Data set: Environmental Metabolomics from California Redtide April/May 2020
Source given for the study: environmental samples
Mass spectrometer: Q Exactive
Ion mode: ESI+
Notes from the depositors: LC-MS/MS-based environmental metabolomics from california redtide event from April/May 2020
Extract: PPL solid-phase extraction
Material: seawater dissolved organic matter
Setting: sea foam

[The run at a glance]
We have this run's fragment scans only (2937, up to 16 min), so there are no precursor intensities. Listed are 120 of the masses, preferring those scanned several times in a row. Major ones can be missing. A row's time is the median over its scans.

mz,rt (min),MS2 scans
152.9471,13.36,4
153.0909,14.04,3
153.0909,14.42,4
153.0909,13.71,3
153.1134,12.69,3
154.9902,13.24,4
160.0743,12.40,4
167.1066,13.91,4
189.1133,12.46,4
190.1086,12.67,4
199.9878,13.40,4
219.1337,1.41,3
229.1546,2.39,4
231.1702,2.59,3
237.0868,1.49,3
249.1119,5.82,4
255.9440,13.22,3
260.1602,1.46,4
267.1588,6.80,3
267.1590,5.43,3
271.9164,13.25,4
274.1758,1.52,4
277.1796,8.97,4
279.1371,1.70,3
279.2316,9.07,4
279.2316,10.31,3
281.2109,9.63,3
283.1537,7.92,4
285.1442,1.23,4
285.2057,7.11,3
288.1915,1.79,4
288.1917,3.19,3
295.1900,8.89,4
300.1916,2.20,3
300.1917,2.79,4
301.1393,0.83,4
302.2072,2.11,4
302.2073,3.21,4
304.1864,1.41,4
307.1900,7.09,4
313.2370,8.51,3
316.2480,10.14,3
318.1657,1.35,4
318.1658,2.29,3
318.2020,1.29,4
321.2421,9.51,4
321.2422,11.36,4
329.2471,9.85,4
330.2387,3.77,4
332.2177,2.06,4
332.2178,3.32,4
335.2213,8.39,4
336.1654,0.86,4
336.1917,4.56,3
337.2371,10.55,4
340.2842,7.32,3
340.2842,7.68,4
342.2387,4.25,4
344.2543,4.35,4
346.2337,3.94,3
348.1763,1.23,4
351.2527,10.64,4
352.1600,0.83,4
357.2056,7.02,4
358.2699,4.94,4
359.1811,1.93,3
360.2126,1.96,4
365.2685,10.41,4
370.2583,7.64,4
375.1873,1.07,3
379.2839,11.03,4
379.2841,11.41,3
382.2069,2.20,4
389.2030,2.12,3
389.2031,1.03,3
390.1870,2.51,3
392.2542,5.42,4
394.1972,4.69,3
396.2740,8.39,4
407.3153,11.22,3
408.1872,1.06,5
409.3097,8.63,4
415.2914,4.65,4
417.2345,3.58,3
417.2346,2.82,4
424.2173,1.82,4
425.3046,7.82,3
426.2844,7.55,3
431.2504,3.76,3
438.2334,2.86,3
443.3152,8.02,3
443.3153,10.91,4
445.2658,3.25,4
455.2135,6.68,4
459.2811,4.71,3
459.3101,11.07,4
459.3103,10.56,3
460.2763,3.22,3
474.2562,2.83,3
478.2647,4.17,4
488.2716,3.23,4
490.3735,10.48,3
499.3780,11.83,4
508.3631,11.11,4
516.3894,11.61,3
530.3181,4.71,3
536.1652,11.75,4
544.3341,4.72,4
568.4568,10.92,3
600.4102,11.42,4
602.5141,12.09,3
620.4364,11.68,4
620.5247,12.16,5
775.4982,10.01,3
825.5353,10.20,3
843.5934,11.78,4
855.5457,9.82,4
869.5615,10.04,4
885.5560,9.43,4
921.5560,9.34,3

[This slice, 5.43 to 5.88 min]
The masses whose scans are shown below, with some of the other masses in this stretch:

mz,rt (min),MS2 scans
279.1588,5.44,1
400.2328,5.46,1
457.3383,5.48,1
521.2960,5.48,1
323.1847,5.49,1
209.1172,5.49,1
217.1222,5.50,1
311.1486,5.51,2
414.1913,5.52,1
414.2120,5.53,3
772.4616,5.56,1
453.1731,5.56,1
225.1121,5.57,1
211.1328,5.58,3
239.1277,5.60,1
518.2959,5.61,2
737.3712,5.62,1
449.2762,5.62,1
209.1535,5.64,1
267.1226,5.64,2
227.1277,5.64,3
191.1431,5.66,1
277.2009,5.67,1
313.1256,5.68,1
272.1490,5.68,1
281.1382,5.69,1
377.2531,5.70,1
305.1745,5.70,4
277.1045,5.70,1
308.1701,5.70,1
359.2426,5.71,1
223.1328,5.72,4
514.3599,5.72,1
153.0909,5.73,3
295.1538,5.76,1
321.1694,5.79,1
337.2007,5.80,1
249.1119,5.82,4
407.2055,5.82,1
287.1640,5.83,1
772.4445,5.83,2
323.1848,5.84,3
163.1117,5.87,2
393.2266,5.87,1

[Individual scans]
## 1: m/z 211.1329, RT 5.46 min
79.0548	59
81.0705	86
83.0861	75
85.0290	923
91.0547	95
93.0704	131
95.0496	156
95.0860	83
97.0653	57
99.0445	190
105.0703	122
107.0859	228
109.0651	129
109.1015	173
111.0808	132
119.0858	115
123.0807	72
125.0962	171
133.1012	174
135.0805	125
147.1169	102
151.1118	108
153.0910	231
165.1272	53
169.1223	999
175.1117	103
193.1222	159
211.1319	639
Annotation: The ion is C12H19O3+. (p = 1.00).
Fragment ions:
- 211.1319: precursor
- 193.1222: C12H17O2+
- 175.1117: C12H15O+
- 169.1223: C10H17O2+
- 165.1272: C11H17O+
- 153.0910: C9H13O2+
- 151.1118: C10H15O+
- 147.1169: C11H15+
- 135.0805: C9H11O+
- 125.0962: C8H13O+
- 119.0858: C9H11+
- 111.0808: C7H11O+
- 109.1015: C8H13+
- 109.0651: C7H9O+
- 107.0859: C8H11+
- 105.0703: C8H9+
- 99.0445: C5H7O2+
- 97.0653: C6H9O+
- 95.0860: C7H11+
- 95.0496: C6H7O+
- 93.0704: C7H9+
- 91.0547: C7H7+
- 85.0290: C4H5O2+
- 83.0861: C6H11+
- 81.0705: C6H9+
- 79.0548: C6H7+

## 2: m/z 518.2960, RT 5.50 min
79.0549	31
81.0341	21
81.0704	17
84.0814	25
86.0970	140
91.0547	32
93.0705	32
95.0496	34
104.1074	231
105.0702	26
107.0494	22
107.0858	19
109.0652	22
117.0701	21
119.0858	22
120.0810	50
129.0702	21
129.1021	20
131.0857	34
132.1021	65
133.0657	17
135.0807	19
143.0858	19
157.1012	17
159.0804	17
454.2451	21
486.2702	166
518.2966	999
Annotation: Mass differences fit CH4O to 486.2702. Tentative formulas, best first: C25H44NO10+ 0.80. Assuming C25H44NO10+: fragments: 486.2702 C24H40NO9+, 454.2451 C23H36NO8+, 159.0804 C11H11O+, 157.1012 C12H13+, 143.0858 C11H11+, 135.0807 C9H11O+, 133.0657 C9H9O+, 129.0702 C10H9+, 119.0858 C9H11+, 117.0701 C9H9+, 109.0652 C7H9O+, 107.0858 C8H11+, 107.0494 C7H7O+, 105.0702 C8H9+, 95.0496 C6H7O+, 93.0705 C7H9+, 91.0547 C7H7+, 81.0704 C6H9+, 81.0341 C5H5O+, 79.0549 C6H7+. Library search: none.

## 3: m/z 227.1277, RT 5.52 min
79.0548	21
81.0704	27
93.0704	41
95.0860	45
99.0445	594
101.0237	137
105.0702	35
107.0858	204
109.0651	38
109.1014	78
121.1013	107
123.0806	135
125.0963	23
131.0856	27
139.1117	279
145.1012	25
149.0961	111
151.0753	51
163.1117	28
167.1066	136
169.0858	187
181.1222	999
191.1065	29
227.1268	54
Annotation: Likely formula C12H18O4 ([M+H]+, ion C12H19O4+). (p = 0.84).
Fragment ions:
- 227.1268: precursor
- 181.1222: C11H17O2+
- 169.0858: C9H13O3+
- 167.1066: C10H15O2+
- 151.0753: C9H11O2+
- 149.0961: C10H13O+
- 139.1117: C9H15O+
- 109.1014: C8H13+
- 107.0858: C8H11+
- 101.0237: C4H5O3+
- 99.0445: C5H7O2+
- 95.0860: C7H11+
- 93.0704: C7H9+

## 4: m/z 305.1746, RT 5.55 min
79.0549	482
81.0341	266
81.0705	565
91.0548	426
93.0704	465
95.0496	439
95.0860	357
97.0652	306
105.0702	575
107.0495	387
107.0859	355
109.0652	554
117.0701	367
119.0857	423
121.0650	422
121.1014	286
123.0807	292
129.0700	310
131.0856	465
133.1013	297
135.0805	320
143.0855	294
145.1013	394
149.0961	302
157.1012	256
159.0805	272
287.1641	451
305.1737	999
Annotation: The ion is C18H25O4+. (p = 1.00).
Fragment ions:
- 305.1737: precursor
- 287.1641: C18H23O3+
- 159.0805: C11H11O+
- 157.1012: C12H13+
- 149.0961: C10H13O+
- 143.0855: C11H11+
- 135.0805: C9H11O+
- 129.0700: C10H9+
- 121.0650: C8H9O+
- 119.0857: C9H11+
- 117.0701: C9H9+
- 109.0652: C7H9O+
- 107.0859: C8H11+
- 107.0495: C7H7O+
- 105.0702: C8H9+
- 97.0652: C6H9O+
- 95.0860: C7H11+
- 95.0496: C6H7O+
- 93.0704: C7H9+
- 91.0548: C7H7+
- 81.0705: C6H9+
- 81.0341: C5H5O+
- 79.0549: C6H7+

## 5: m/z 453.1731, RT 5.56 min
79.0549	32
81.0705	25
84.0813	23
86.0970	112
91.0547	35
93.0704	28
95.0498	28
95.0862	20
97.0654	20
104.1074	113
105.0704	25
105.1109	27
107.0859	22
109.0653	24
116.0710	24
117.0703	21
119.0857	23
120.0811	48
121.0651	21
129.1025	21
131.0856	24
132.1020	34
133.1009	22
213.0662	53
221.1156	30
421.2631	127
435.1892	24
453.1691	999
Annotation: By mass alone: 132.1020 C6H14NO2+, 129.1025 C6H13N2O+, 121.0651 C8H9O+, 120.0811 C8H10N+, 119.0857 C9H11+, 117.0703 C9H9+, 116.0710 C5H10NO2+, 109.0653 C7H9O+, 107.0859 C8H11+, 105.0704 C8H9+, 104.1074 C5H14NO+, 97.0654 C6H9O+, 93.0704 C7H9+, 91.0547 C7H7+, 86.0970 C5H12N+, 84.0813 C5H10N+. Often a marker: 120.0811 (phenylalanine immonium), 104.1074 (choline), 91.0547 (benzyl or tropylium); isomers are possible. No confident formula. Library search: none.

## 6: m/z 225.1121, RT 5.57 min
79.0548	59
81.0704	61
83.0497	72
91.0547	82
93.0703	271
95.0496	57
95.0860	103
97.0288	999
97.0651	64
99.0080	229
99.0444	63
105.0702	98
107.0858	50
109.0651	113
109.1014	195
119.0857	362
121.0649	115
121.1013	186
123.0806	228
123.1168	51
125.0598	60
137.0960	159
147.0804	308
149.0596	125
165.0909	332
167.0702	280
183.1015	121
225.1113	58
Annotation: The ion is C12H17O4+. (p = 0.99).
Fragment ions:
- 225.1113: precursor
- 183.1015: C10H15O3+
- 167.0702: C9H11O3+
- 165.0909: C10H13O2+
- 149.0596: C9H9O2+
- 147.0804: C10H11O+
- 137.0960: C9H13O+
- 125.0598: C7H9O2+
- 123.1168: C9H15+
- 121.0649: C8H9O+
- 119.0857: C9H11+
- 109.1014: C8H13+
- 109.0651: C7H9O+
- 107.0858: C8H11+
- 105.0702: C8H9+
- 99.0444: C5H7O2+
- 99.0080: C4H3O3+
- 97.0651: C6H9O+
- 97.0288: C5H5O2+
- 95.0860: C7H11+
- 95.0496: C6H7O+
- 93.0703: C7H9+
- 91.0547: C7H7+
- 83.0497: C5H7O+
- 81.0704: C6H9+
- 79.0548: C6H7+

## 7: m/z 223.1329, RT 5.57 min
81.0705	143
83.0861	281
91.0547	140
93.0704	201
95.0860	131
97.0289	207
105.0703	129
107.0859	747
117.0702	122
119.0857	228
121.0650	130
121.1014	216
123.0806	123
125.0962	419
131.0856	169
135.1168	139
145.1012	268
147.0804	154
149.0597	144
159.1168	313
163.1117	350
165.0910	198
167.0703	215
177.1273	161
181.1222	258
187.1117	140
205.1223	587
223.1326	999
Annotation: The ion is C13H19O3+. (p = 1.00).
Fragment ions:
- 223.1326: precursor
- 205.1223: C13H17O2+
- 187.1117: C13H15O+
- 181.1222: C11H17O2+
- 177.1273: C12H17O+
- 167.0703: C9H11O3+
- 165.0910: C10H13O2+
- 163.1117: C11H15O+
- 159.1168: C12H15+
- 149.0597: C9H9O2+
- 147.0804: C10H11O+
- 135.1168: C10H15+
- 125.0962: C8H13O+
- 121.0650: C8H9O+
- 119.0857: C9H11+
- 117.0702: C9H9+
- 107.0859: C8H11+
- 105.0703: C8H9+
- 97.0289: C5H5O2+
- 95.0860: C7H11+
- 93.0704: C7H9+
- 91.0547: C7H7+
- 83.0861: C6H11+
- 81.0705: C6H9+

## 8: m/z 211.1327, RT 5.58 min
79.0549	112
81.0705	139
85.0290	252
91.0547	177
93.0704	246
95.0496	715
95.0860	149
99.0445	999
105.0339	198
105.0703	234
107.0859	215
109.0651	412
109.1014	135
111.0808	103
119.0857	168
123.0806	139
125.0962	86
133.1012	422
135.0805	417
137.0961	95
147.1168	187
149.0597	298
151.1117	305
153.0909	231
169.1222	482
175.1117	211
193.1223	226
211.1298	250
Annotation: The ion is C12H19O3+. (p = 1.00).
Fragment ions:
- 193.1223: C12H17O2+
- 175.1117: C12H15O+
- 169.1222: C10H17O2+
- 153.0909: C9H13O2+
- 151.1117: C10H15O+
- 149.0597: C9H9O2+
- 147.1168: C11H15+
- 137.0961: C9H13O+
- 135.0805: C9H11O+
- 125.0962: C8H13O+
- 119.0857: C9H11+
- 111.0808: C7H11O+
- 109.1014: C8H13+
- 109.0651: C7H9O+
- 107.0859: C8H11+
- 105.0703: C8H9+
- 105.0339: C7H5O+
- 99.0445: C5H7O2+
- 95.0860: C7H11+
- 95.0496: C6H7O+
- 93.0704: C7H9+
- 91.0547: C7H7+
- 85.0290: C4H5O2+
- 81.0705: C6H9+
- 79.0549: C6H7+

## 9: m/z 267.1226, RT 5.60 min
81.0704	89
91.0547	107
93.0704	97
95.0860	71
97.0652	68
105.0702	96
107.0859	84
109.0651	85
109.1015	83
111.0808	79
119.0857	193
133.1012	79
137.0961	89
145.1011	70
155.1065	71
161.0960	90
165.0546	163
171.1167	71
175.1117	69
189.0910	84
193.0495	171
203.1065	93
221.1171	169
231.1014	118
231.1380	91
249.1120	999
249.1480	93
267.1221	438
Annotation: Likely formula C14H18O5 ([M+H]+, ion C14H19O5+). (p = 0.89).
Fragment ions:
- 267.1221: precursor
- 249.1120: C14H17O4+
- 231.1014: C14H15O3+
- 221.1171: C13H17O3+
- 203.1065: C13H15O2+
- 193.0495: C10H9O4+
- 189.0910: C12H13O2+
- 175.1117: C12H15O+
- 171.1167: C13H15+
- 165.0546: C9H9O3+
- 161.0960: C11H13O+
- 155.1065: C9H15O2+
- 137.0961: C9H13O+
- 119.0857: C9H11+
- 111.0808: C7H11O+
- 109.1015: C8H13+
- 109.0651: C7H9O+
- 107.0859: C8H11+
- 105.0702: C8H9+
- 97.0652: C6H9O+
- 95.0860: C7H11+
- 93.0704: C7H9+
- 91.0547: C7H7+
- 81.0704: C6H9+

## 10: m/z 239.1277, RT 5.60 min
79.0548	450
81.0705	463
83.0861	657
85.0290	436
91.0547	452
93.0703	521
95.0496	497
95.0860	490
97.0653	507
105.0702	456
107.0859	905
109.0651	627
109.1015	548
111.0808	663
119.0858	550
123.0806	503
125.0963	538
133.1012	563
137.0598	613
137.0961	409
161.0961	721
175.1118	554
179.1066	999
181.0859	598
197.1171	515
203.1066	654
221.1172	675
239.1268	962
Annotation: The ion is C13H19O4+. (p = 0.99).
Fragment ions:
- 239.1268: precursor
- 221.1172: C13H17O3+
- 203.1066: C13H15O2+
- 197.1171: C11H17O3+
- 181.0859: C10H13O3+
- 179.1066: C11H15O2+
- 175.1118: C12H15O+
- 161.0961: C11H13O+
- 137.0961: C9H13O+
- 137.0598: C8H9O2+
- 125.0963: C8H13O+
- 119.0858: C9H11+
- 111.0808: C7H11O+
- 109.1015: C8H13+
- 109.0651: C7H9O+
- 107.0859: C8H11+
- 105.0702: C8H9+
- 97.0653: C6H9O+
- 95.0860: C7H11+
- 95.0496: C6H7O+
- 93.0703: C7H9+
- 91.0547: C7H7+
- 85.0290: C4H5O2+
- 83.0861: C6H11+
- 81.0705: C6H9+
- 79.0548: C6H7+

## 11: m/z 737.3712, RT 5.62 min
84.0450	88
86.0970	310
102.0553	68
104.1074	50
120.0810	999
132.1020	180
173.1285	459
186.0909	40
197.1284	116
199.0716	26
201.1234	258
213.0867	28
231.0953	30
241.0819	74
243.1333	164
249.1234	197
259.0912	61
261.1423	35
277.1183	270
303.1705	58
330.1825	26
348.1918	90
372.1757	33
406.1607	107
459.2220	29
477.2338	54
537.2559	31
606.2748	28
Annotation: Likely formula C34H52N6O12 ([M+H]+, ion C34H53N6O12+). (p = 0.99).
Fragment ions:
- 406.1607: C19H24N3O7+
- 348.1918: C18H26N3O4+
- 303.1705: C17H23N2O3+
- 277.1183: C14H17N2O4+
- 249.1234: C13H17N2O3+
- 243.1333: C11H19N2O4+
- 241.0819: C10H13N2O5+
- 201.1234: C9H17N2O3+
- 197.1284: C10H17N2O2+
- 186.0909: C12H12NO+
- 173.1285: C8H17N2O2+
- 132.1020: C6H14NO2+
- 120.0810: C8H10N+
- 104.1074: C5H14NO+
- 102.0553: C4H8NO2+
- 86.0970: C5H12N+
- 84.0450: C4H6NO+

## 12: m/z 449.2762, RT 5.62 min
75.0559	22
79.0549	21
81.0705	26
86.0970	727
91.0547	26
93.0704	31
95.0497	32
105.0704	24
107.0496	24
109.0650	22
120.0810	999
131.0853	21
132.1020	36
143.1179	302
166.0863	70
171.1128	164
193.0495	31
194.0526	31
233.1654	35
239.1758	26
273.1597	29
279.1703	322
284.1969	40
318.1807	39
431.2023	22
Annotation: Likely formula C23H36N4O5 ([M+H]+, ion C23H37N4O5+). (p = 0.96). Likely class: Polypeptides.
Fragment ions:
- 284.1969: C14H26N3O3+
- 279.1703: C15H23N2O3+
- 171.1128: C8H15N2O2+
- 166.0863: C9H12NO2+
- 143.1179: C7H15N2O+
- 120.0810: C8H10N+
- 86.0970: C5H12N+

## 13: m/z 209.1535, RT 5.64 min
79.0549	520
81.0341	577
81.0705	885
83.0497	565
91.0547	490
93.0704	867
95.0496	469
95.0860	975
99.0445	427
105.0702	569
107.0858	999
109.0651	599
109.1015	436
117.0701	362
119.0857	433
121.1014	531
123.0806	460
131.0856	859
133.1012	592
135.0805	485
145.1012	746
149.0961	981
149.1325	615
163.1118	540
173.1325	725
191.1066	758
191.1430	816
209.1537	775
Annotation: The ion is C13H21O2+. (p = 1.00).
Fragment ions:
- 209.1537: precursor
- 191.1430: C13H19O+
- 173.1325: C13H17+
- 163.1118: C11H15O+
- 149.1325: C11H17+
- 149.0961: C10H13O+
- 135.0805: C9H11O+
- 119.0857: C9H11+
- 109.1015: C8H13+
- 109.0651: C7H9O+
- 107.0858: C8H11+
- 105.0702: C8H9+
- 99.0445: C5H7O2+
- 95.0860: C7H11+
- 95.0496: C6H7O+
- 93.0704: C7H9+
- 91.0547: C7H7+
- 83.0497: C5H7O+
- 81.0705: C6H9+
- 81.0341: C5H5O+
- 79.0549: C6H7+

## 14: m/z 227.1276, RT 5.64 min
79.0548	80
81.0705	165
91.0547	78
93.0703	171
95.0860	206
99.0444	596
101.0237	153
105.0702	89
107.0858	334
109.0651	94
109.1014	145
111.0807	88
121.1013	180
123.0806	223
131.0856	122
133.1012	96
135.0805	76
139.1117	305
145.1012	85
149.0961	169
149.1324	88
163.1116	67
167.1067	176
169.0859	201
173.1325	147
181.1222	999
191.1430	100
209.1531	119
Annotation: Likely formula C12H18O4 ([M+H]+, ion C12H19O4+). (p = 0.84).
Fragment ions:
- 181.1222: C11H17O2+
- 169.0859: C9H13O3+
- 167.1067: C10H15O2+
- 163.1116: C11H15O+
- 149.1324: C11H17+
- 149.0961: C10H13O+
- 139.1117: C9H15O+
- 135.0805: C9H11O+
- 111.0807: C7H11O+
- 109.1014: C8H13+
- 109.0651: C7H9O+
- 107.0858: C8H11+
- 105.0702: C8H9+
- 101.0237: C4H5O3+
- 99.0444: C5H7O2+
- 95.0860: C7H11+
- 93.0703: C7H9+
- 91.0547: C7H7+
- 81.0705: C6H9+
- 79.0548: C6H7+

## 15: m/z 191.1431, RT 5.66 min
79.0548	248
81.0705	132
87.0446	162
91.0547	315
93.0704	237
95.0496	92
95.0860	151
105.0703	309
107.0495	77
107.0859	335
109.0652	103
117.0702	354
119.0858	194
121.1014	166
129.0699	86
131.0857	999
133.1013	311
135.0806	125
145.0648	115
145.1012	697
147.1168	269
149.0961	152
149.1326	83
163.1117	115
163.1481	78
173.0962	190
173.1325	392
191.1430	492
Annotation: The ion is C13H19O+. (p = 1.00).
Fragment ions:
- 191.1430: precursor
- 173.1325: C13H17+
- 163.1481: C12H19+
- 163.1117: C11H15O+
- 149.1326: C11H17+
- 149.0961: C10H13O+
- 147.1168: C11H15+
- 135.0806: C9H11O+
- 129.0699: C10H9+
- 119.0858: C9H11+
- 117.0702: C9H9+
- 109.0652: C7H9O+
- 107.0859: C8H11+
- 107.0495: C7H7O+
- 105.0703: C8H9+
- 95.0860: C7H11+
- 95.0496: C6H7O+
- 93.0704: C7H9+
- 91.0547: C7H7+
- 81.0705: C6H9+
- 79.0548: C6H7+

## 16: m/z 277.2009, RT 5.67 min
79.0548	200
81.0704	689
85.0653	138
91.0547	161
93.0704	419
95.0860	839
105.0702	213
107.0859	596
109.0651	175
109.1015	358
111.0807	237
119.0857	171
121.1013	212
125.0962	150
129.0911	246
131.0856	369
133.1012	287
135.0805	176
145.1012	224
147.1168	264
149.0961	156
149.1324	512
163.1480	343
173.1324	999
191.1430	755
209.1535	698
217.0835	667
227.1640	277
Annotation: Likely formula C14H28O5 ([M+H]+, ion C14H29O5+). (p = 0.98).
Fragment ions:
- 227.1640: C13H23O3+
- 209.1535: C13H21O2+
- 191.1430: C13H19O+
- 173.1324: C13H17+
- 163.1480: C12H19+
- 149.1324: C11H17+
- 149.0961: C10H13O+
- 147.1168: C11H15+
- 135.0805: C9H11O+
- 129.0911: C7H13O2+
- 125.0962: C8H13O+
- 119.0857: C9H11+
- 111.0807: C7H11O+
- 109.1015: C8H13+
- 109.0651: C7H9O+
- 107.0859: C8H11+
- 105.0702: C8H9+
- 95.0860: C7H11+
- 93.0704: C7H9+
- 91.0547: C7H7+
- 85.0653: C5H9O+
- 81.0704: C6H9+
- 79.0548: C6H7+

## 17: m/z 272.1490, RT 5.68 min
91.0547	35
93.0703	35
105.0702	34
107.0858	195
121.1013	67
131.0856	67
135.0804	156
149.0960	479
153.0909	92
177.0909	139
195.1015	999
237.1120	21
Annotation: The ion is C13H22NO5+. (p = 1.00).
Fragment ions:
- 195.1015: C11H15O3+
- 177.0909: C11H13O2+
- 153.0909: C9H13O2+
- 149.0960: C10H13O+
- 135.0804: C9H11O+
- 107.0858: C8H11+

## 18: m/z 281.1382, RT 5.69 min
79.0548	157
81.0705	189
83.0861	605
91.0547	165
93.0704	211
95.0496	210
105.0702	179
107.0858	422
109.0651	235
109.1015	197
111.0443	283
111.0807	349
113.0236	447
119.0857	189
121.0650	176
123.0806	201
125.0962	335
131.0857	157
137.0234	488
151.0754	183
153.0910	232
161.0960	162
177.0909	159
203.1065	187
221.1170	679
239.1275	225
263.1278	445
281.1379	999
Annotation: The ion is C15H21O5+. (p = 1.00).
Fragment ions:
- 281.1379: precursor
- 263.1278: C15H19O4+
- 239.1275: C13H19O4+
- 221.1170: C13H17O3+
- 203.1065: C13H15O2+
- 177.0909: C11H13O2+
- 161.0960: C11H13O+
- 153.0910: C9H13O2+
- 151.0754: C9H11O2+
- 137.0234: C7H5O3+
- 125.0962: C8H13O+
- 121.0650: C8H9O+
- 119.0857: C9H11+
- 113.0236: C5H5O3+
- 111.0807: C7H11O+
- 111.0443: C6H7O2+
- 109.1015: C8H13+
- 109.0651: C7H9O+
- 107.0858: C8H11+
- 105.0702: C8H9+
- 95.0496: C6H7O+
- 93.0704: C7H9+
- 91.0547: C7H7+
- 83.0861: C6H11+
- 81.0705: C6H9+
- 79.0548: C6H7+

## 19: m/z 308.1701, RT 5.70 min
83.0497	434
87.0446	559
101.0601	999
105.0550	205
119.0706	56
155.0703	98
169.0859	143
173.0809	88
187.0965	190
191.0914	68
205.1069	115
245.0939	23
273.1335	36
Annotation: Likely formula C13H22O7 ([M+NH4]+, ion C13H26NO7+). (p = 1.00).
Candidates for C13H22O7 [M+NH4]+, with the chance of each:
- COC(=O)CC(C)OC(=O)CC(C)OC(=O)CC(C)O, p=13%
- 3-[3-(4-hydroxybutanoyloxy)pentanoyloxy]butanoic acid, CCC(CC(=O)OC(C)CC(=O)O)OC(=O)CCCO, p=4%
- other, p=83%
Fragment ions:
- 205.1069: C9H17O5+
- 191.0914: C8H15O5+
- 187.0965: C9H15O4+
- 173.0809: C8H13O4+
- 169.0859: C9H13O3+
- 155.0703: C8H11O3+
- 119.0706: C5H11O3+
- 105.0550: C4H9O3+
- 101.0601: C5H9O2+
- 87.0446: C4H7O2+
- 83.0497: C5H7O+

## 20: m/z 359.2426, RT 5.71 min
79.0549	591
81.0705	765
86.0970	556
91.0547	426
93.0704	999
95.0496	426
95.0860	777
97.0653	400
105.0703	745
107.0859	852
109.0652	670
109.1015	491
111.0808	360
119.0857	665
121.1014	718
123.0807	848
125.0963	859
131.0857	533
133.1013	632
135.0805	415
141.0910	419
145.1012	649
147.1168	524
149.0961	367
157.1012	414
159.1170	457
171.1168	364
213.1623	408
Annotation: By mass alone: 159.1170 C12H15+, 157.1012 C12H13+, 149.0961 C10H13O+, 147.1168 C11H15+, 141.0910 C8H13O2+, 135.0805 C9H11O+, 125.0963 C8H13O+, 119.0857 C9H11+, 111.0808 C7H11O+, 109.1015 C8H13+, 109.0652 C7H9O+, 107.0859 C8H11+, 105.0703 C8H9+, 97.0653 C6H9O+, 95.0860 C7H11+, 95.0496 C6H7O+, 93.0704 C7H9+, 91.0547 C7H7+, 86.0970 C5H12N+. Often a marker: 91.0547 (benzyl or tropylium), 86.0970 (leucine or isoleucine immonium); isomers are possible. No confident formula. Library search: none.

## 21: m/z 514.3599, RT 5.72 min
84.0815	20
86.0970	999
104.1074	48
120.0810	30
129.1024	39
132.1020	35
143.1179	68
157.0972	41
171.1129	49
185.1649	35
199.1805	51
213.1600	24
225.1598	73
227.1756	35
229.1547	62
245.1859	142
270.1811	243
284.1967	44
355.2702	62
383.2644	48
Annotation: Likely formula C25H47N5O6 ([M+H]+, ion C25H48N5O6+). (p = 0.97).
Fragment ions:
- 355.2702: C18H35N4O3+
- 284.1967: C14H26N3O3+
- 270.1811: C13H24N3O3+
- 245.1859: C12H25N2O3+
- 229.1547: C11H21N2O3+
- 225.1598: C12H21N2O2+
- 199.1805: C11H23N2O+
- 171.1129: C8H15N2O2+
- 157.0972: C7H13N2O2+
- 143.1179: C7H15N2O+
- 104.1074: C5H14NO+
- 86.0970: C5H12N+

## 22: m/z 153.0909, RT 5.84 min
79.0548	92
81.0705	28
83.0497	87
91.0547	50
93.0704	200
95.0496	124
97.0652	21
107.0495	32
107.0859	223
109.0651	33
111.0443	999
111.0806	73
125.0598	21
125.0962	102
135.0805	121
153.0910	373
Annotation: The ion is C9H13O2+. (p = 1.00).
Fragment ions:
- 153.0910: precursor
- 135.0805: C9H11O+
- 125.0962: C8H13O+
- 111.0806: C7H11O+
- 111.0443: C6H7O2+
- 107.0859: C8H11+
- 95.0496: C6H7O+
- 93.0704: C7H9+
- 91.0547: C7H7+
- 83.0497: C5H7O+
- 79.0548: C6H7+

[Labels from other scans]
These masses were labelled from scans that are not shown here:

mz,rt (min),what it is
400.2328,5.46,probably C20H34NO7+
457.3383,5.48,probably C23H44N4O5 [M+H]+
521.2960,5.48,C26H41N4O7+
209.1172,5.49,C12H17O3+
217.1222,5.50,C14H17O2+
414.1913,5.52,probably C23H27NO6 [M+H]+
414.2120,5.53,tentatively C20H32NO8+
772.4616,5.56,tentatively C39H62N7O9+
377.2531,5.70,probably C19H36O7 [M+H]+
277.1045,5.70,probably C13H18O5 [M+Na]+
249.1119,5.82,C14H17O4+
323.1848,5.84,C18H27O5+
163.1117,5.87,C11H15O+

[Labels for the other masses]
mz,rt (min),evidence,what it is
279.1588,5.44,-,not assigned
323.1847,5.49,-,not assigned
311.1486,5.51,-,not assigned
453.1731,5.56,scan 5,not assigned
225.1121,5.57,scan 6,C12H17O4+
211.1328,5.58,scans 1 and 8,C12H19O3+
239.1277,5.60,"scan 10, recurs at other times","C13H19O4+ (perhaps background, or a peak's tail)"
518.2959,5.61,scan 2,not assigned
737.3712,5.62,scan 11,probably C34H52N6O12 [M+H]+
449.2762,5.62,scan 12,probably C23H36N4O5 [M+H]+
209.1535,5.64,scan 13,C13H21O2+
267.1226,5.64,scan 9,probably C14H18O5 [M+H]+
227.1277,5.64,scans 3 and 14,probably C12H18O4 [M+H]+
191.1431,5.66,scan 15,C13H19O+
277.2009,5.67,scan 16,probably C14H28O5 [M+H]+
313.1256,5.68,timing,probably [M+Na]+ of the molecule that gives 308.1701 (C13H22O7)
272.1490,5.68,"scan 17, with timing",probably [M+NH4]+ of the molecule that gives 277.1045 (C13H18O5)
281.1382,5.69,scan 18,C15H21O5+
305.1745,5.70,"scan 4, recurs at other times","C18H25O4+ (perhaps background, or a peak's tail)"
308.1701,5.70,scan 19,probably C13H22O7 [M+NH4]+
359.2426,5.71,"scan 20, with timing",probably [M+H-H2O]+ of the molecule that gives 377.2531 (C19H36O7)
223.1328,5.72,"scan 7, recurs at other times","C13H19O3+ (perhaps background, or a peak's tail)"
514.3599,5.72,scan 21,probably C25H47N5O6 [M+H]+
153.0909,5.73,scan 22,C9H13O2+
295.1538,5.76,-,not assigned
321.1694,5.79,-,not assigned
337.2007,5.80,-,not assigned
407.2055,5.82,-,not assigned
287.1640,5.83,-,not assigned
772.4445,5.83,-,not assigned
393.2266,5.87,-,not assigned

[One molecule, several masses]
- At 5.70 min, 2 masses probably come from one molecule, C19H36O7: 377.2531 [M+H]+ and 359.2426 [M+H-H2O]+.
- At 5.70 min, 2 masses probably come from one molecule, C13H18O5: 277.1045 [M+Na]+ and 272.1490 [M+NH4]+.
- At 5.70 min, 2 masses probably come from one molecule, C13H22O7: 308.1701 [M+NH4]+ and 313.1256 [M+Na]+.